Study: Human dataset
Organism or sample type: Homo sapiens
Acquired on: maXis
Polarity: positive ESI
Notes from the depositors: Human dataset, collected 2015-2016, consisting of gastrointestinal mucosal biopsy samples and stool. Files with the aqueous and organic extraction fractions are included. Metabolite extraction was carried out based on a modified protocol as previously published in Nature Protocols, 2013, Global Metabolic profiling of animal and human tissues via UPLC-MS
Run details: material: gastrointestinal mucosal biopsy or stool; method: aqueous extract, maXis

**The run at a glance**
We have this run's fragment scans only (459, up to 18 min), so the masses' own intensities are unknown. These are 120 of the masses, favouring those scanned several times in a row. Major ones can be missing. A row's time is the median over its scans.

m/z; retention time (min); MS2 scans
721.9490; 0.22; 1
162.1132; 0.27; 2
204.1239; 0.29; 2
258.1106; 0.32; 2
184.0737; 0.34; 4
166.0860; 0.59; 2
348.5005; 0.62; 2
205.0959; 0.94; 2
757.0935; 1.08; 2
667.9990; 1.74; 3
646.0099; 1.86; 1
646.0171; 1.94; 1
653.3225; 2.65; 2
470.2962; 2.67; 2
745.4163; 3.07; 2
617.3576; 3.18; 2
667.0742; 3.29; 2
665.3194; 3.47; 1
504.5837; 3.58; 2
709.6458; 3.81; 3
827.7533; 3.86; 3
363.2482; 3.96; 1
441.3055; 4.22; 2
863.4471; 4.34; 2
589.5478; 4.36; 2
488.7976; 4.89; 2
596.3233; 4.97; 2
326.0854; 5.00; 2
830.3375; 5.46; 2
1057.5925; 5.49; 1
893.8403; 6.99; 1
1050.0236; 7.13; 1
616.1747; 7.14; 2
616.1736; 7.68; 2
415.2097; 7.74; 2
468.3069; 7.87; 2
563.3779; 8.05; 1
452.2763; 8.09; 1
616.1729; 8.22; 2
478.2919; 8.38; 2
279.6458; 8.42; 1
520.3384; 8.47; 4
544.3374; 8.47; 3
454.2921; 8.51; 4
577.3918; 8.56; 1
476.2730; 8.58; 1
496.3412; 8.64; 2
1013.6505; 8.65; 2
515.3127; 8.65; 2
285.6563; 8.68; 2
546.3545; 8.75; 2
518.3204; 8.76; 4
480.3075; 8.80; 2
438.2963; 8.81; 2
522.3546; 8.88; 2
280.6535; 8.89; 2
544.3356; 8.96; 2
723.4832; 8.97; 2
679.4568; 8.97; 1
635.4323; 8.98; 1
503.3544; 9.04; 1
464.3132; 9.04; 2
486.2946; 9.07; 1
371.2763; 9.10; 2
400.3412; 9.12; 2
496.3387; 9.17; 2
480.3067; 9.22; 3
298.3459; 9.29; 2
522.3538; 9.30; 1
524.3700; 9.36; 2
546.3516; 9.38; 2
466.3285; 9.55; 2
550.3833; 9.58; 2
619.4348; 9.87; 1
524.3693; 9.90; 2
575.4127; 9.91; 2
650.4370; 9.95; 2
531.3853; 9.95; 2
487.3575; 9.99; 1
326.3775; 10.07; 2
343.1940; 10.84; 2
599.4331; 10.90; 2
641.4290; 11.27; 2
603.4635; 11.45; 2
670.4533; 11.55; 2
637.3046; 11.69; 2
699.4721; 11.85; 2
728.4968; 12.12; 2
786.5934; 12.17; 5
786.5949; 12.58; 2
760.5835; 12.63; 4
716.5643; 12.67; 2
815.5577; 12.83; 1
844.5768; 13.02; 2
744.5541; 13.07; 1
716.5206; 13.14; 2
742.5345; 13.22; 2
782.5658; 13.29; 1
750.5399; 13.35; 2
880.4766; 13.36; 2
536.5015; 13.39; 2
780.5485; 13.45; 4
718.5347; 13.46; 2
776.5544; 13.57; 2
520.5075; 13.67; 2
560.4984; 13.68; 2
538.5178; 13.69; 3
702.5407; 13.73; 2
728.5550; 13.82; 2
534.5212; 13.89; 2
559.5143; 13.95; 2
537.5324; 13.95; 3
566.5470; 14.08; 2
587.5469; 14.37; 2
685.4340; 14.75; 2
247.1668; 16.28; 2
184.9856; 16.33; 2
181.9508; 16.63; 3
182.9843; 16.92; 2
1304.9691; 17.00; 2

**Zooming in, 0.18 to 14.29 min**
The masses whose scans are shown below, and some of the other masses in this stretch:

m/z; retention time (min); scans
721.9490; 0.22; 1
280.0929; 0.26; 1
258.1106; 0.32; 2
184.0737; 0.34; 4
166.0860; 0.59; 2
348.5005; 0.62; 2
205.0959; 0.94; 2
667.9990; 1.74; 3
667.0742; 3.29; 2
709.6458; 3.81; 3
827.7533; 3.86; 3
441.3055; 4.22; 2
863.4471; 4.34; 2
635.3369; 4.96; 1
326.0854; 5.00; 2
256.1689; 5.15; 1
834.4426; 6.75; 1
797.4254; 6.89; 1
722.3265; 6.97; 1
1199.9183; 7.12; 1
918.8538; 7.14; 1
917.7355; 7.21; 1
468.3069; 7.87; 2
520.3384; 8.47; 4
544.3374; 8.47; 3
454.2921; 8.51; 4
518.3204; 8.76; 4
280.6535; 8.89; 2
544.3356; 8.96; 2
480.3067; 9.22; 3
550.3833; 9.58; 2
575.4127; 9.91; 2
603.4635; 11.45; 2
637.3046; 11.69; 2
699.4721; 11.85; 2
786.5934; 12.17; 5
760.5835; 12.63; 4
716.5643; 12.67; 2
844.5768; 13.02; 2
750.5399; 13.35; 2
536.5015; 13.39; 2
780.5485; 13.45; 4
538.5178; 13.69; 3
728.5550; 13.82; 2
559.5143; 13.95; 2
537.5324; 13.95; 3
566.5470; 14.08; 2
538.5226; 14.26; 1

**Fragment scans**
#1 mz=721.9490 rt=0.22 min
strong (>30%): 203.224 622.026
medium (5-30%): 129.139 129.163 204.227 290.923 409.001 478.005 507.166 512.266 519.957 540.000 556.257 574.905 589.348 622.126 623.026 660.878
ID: Fragments with one fitting formula: 129.163 C9H21+, 129.139 C7H17N2+.

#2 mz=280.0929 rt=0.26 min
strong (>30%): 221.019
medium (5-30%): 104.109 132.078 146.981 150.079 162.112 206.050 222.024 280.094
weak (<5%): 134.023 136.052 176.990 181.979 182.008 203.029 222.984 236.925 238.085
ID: [M+Na]+ of C8H20NO6P; probably Glycero-3-phosphocholine, C[N+](C)(C)CCOP(=O)([O-])OCC(O)CO or a near isomer. Estimated probability 0.89. Likely class: Glycerophospholipids.
Peaks:
  m/z 280.094 C8H20NNaO6P+ precursor
  m/z 221.019 C5H11NaO6P+
  m/z 162.112 C7H16NO3+
  m/z 146.981 C2H5NaO4P+
Candidates for C8H20NO6P [M+Na]+, with the chance of each:
  Glycero-3-phosphocholine, C[N+](C)(C)CCOP(=O)([O-])OCC(O)CO 0.38
  beta-glycerylphosphocholine, C[N+](C)(C)CCOP(=O)([O-])OC(CO)CO 0.09
  none of these 0.53

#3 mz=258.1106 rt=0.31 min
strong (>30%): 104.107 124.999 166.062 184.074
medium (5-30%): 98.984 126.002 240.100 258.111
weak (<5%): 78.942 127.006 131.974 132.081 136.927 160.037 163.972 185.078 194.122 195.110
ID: Appears at about the same time as scan 2, and together they fit one molecule, C8H20NO6P, as [M+Na]+ there and [M+H]+ here. That would make the ion C8H21NO6P+.
Peaks:
  m/z 258.111 C8H21NO6P+ precursor
  m/z 240.100 C8H19NO5P+
  m/z 184.074 C5H15NO4P+
  m/z 166.062 C5H13NO3P+
  m/z 124.999 C2H6O4P+
  m/z 104.107 C5H14NO+
  m/z 98.984 H4O4P+

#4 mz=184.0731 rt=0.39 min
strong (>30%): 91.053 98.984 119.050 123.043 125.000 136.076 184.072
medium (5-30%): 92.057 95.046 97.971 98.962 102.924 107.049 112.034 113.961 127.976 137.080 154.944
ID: Composition C5H15NO4P+; not identified further. Estimated probability 0.99.
Peaks:
  m/z 184.072 C5H15NO4P+ precursor
  m/z 125.000 C2H6O4P+
  m/z 98.984 H4O4P+

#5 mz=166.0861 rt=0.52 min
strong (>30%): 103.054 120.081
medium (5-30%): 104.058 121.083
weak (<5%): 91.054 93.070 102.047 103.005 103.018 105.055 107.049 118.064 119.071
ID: Phenylalanine, NC(Cc1ccccc1)C(=O)O; C9H11NO2, [M+H]+. No standard was run. Estimated probability 0.93. Likely class: Carboxylic acids and derivatives.
Peaks:
  m/z 120.081 C8H10N+ phenylalanine immonium
  m/z 103.054 C8H7+
  m/z 91.054 C7H7+ benzyl/tropylium
Candidates for C9H11NO2 [M+H]+, with the chance of each:
  Phenylalanine, NC(Cc1ccccc1)C(=O)O 0.93
  none of these 0.07

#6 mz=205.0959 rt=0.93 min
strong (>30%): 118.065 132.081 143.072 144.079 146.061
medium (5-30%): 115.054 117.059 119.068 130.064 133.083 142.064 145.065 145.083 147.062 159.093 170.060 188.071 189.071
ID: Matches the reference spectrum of Tryptophan. Formula C11H12N2O2, ion [M+H]+, structure NC(Cc1c[nH]c2ccccc12)C(=O)O. Compound class: Organoheterocyclic compounds > Indoles and derivatives.
Peaks:
  m/z 188.071 C11H10NO2+
  m/z 170.060 C11H8NO+
  m/z 159.093 C10H11N2+ tryptophan immonium
  m/z 146.061 C9H8NO+
  m/z 144.079 C10H10N+
  m/z 142.064 C10H8N+
  m/z 132.081 C9H10N+
  m/z 130.064 C9H8N+ indolylmethyl (quinolinium)
  m/z 118.065 C8H8N+
  m/z 115.054 C9H7+

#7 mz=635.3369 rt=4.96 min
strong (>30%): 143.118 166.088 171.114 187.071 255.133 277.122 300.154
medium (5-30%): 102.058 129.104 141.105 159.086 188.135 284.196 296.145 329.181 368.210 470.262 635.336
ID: Ion C30H47N6O9+, likely [M+H]+ of C30H46N6O9; structure open. Estimated probability 0.93.
Peaks:
  m/z 635.336 C30H47N6O9+ precursor
  m/z 300.154 C13H22N3O5+
  m/z 296.145 C10H22N3O7+
  m/z 284.196 C14H26N3O3+
  m/z 277.122 C19H17O2+
  m/z 171.114 C8H15N2O2+
  m/z 143.118 C7H15N2O+

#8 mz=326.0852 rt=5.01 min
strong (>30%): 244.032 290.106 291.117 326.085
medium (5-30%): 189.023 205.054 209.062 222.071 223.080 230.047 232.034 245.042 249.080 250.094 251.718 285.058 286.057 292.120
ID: C18H13ClFN3, [M+H]+: Midazolam or an isomer (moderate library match). n1cc2n(c1C)-c1ccc(Cl)cc1C(c1ccccc1F)=NC2.
Peaks:
  m/z 326.085 C18H14ClFN3+ precursor
  m/z 290.106 C18H13FN3+
  m/z 285.058 C16H11ClFN2+
  m/z 249.080 C16H10FN2+
  m/z 244.032 C14H8ClFN+
  m/z 230.047 C12H9ClN3+
  m/z 222.071 C15H9FN+
  m/z 205.054 C11H10ClN2+
  m/z 189.023 C10H6ClN2+

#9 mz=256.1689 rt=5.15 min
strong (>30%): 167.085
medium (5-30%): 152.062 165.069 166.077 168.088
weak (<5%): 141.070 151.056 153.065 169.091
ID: Composition C17H22NO+; not identified further. Estimated probability 1.00. Likely class: Benzene and substituted derivatives.
Peaks:
  m/z 167.085 C13H11+

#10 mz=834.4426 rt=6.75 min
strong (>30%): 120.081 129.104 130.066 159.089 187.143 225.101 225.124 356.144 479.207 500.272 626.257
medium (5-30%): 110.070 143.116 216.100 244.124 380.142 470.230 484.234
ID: Fragments with one fitting formula: 130.066 C9H8N+, 120.081 C8H10N+. Commonly read as 130.066 (indole methylene), 120.081 (phenylalanine immonium), though other structures fit.

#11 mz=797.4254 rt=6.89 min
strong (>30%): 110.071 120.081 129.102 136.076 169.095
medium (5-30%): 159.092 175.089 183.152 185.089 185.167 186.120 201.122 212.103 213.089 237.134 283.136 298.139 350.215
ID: Fragments with one fitting formula: 120.081 C8H10N+. Commonly read as 120.081 (phenylalanine immonium), though other structures fit.

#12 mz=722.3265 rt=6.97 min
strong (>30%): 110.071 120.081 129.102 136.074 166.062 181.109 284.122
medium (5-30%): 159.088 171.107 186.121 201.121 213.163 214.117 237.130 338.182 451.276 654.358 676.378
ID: Formula C37H45F2N7O4S ([M+H]+), rings plus double bonds: 18. No structure assigned.
Peaks:
  m/z 201.121 C10H15F2N2+
  m/z 159.088 C5H11N4O2+
  m/z 129.102 C6H13N2O+

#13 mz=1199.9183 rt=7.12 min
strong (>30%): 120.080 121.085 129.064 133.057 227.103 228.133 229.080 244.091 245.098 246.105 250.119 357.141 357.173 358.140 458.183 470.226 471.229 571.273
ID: Fragments with one fitting formula: 120.080 C8H10N+. Commonly read as 120.080 (phenylalanine immonium), though other structures fit.

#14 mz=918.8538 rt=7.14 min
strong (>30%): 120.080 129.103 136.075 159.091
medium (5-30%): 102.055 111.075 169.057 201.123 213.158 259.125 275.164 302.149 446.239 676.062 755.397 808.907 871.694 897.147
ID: Fragments with one fitting formula: 129.103 C6H13N2O+, 120.080 C8H10N+, 102.055 C4H8NO2+. Commonly read as 120.080 (phenylalanine immonium), though other structures fit.

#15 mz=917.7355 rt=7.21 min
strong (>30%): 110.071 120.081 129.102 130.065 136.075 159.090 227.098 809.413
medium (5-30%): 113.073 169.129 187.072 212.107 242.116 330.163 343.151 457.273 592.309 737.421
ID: Fragments with one fitting formula: 130.065 C9H8N+, 120.081 C8H10N+. Commonly read as 130.065 (indole methylene), 120.081 (phenylalanine immonium), though other structures fit.

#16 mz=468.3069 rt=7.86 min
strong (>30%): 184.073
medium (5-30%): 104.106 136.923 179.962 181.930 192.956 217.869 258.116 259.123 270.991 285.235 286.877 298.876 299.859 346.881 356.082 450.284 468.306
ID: lysophosphatidylcholine; LPC 14:0; C22H46NO7P; [M+H]+.
Peaks:
  m/z 468.306 C22H47NO7P+ precursor
  m/z 184.073 C5H15NO4P+
  m/z 104.106 C5H14NO+

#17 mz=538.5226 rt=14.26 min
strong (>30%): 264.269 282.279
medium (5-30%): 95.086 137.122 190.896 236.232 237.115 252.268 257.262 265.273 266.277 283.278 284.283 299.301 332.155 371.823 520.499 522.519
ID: Likely the lipid Cer 34:1;O2 (C34H67NO3, [M+H]+). This scan alone may not settle the call. Estimated probability 0.80.
Peaks:
  m/z 282.279 C18H36NO+
  m/z 264.269 C18H34N+
  m/z 252.268 C17H34N+
  m/z 95.086 C7H11+

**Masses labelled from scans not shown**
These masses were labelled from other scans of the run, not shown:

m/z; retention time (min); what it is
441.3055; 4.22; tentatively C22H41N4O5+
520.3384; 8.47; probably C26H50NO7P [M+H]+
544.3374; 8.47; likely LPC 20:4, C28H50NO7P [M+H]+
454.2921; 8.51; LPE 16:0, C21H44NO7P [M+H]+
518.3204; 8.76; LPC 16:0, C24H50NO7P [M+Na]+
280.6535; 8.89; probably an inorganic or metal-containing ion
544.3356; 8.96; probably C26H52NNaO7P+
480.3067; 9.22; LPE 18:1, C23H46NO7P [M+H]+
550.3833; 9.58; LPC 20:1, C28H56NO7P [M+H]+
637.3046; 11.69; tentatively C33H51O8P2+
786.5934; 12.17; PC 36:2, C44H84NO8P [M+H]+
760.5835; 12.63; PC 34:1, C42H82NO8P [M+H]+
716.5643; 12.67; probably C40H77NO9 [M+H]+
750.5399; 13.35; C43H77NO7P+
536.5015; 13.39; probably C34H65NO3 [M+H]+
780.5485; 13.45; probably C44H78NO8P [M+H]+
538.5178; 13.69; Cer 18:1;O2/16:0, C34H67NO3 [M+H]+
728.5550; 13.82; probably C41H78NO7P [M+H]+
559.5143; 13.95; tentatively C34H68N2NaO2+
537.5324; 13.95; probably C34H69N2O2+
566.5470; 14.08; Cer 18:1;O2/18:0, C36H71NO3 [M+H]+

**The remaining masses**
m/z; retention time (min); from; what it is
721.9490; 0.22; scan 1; unlabelled
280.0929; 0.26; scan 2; likely Glycero-3-phosphocholine or an isomer, C8H20NO6P [M+Na]+
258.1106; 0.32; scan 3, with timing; probably [M+H]+ of the molecule that gives 280.0929 (likely Glycero-3-phosphocholine or an isomer)
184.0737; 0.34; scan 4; C5H15NO4P+
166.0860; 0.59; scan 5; Phenylalanine, C9H11NO2 [M+H]+
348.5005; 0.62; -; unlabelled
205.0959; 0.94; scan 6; putatively Tryptophan, C11H12N2O2 [M+H]+
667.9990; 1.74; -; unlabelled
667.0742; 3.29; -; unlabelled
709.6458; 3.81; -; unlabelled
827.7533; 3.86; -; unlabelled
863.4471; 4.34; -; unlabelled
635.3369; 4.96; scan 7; probably C30H46N6O9 [M+H]+
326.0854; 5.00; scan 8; tentatively Midazolam or an isomer, C18H13ClFN3 [M+H]+
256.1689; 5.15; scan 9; C17H22NO+
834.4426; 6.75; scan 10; unlabelled
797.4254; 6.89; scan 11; unlabelled
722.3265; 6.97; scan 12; probably C37H45F2N7O4S [M+H]+
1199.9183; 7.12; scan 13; unlabelled
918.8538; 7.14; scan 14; unlabelled
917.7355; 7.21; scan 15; unlabelled
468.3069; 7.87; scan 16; LPC 14:0, C22H46NO7P [M+H]+
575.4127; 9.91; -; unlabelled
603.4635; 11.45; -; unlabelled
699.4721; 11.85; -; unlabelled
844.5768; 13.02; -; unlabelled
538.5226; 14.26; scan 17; likely Cer 34:1;O2, C34H67NO3 [M+H]+

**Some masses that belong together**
- At 0.26 min, 2 masses probably come from one molecule, likely Glycero-3-phosphocholine or an isomer (C8H20NO6P): 280.0929 [M+Na]+ and 258.1106 [M+H]+.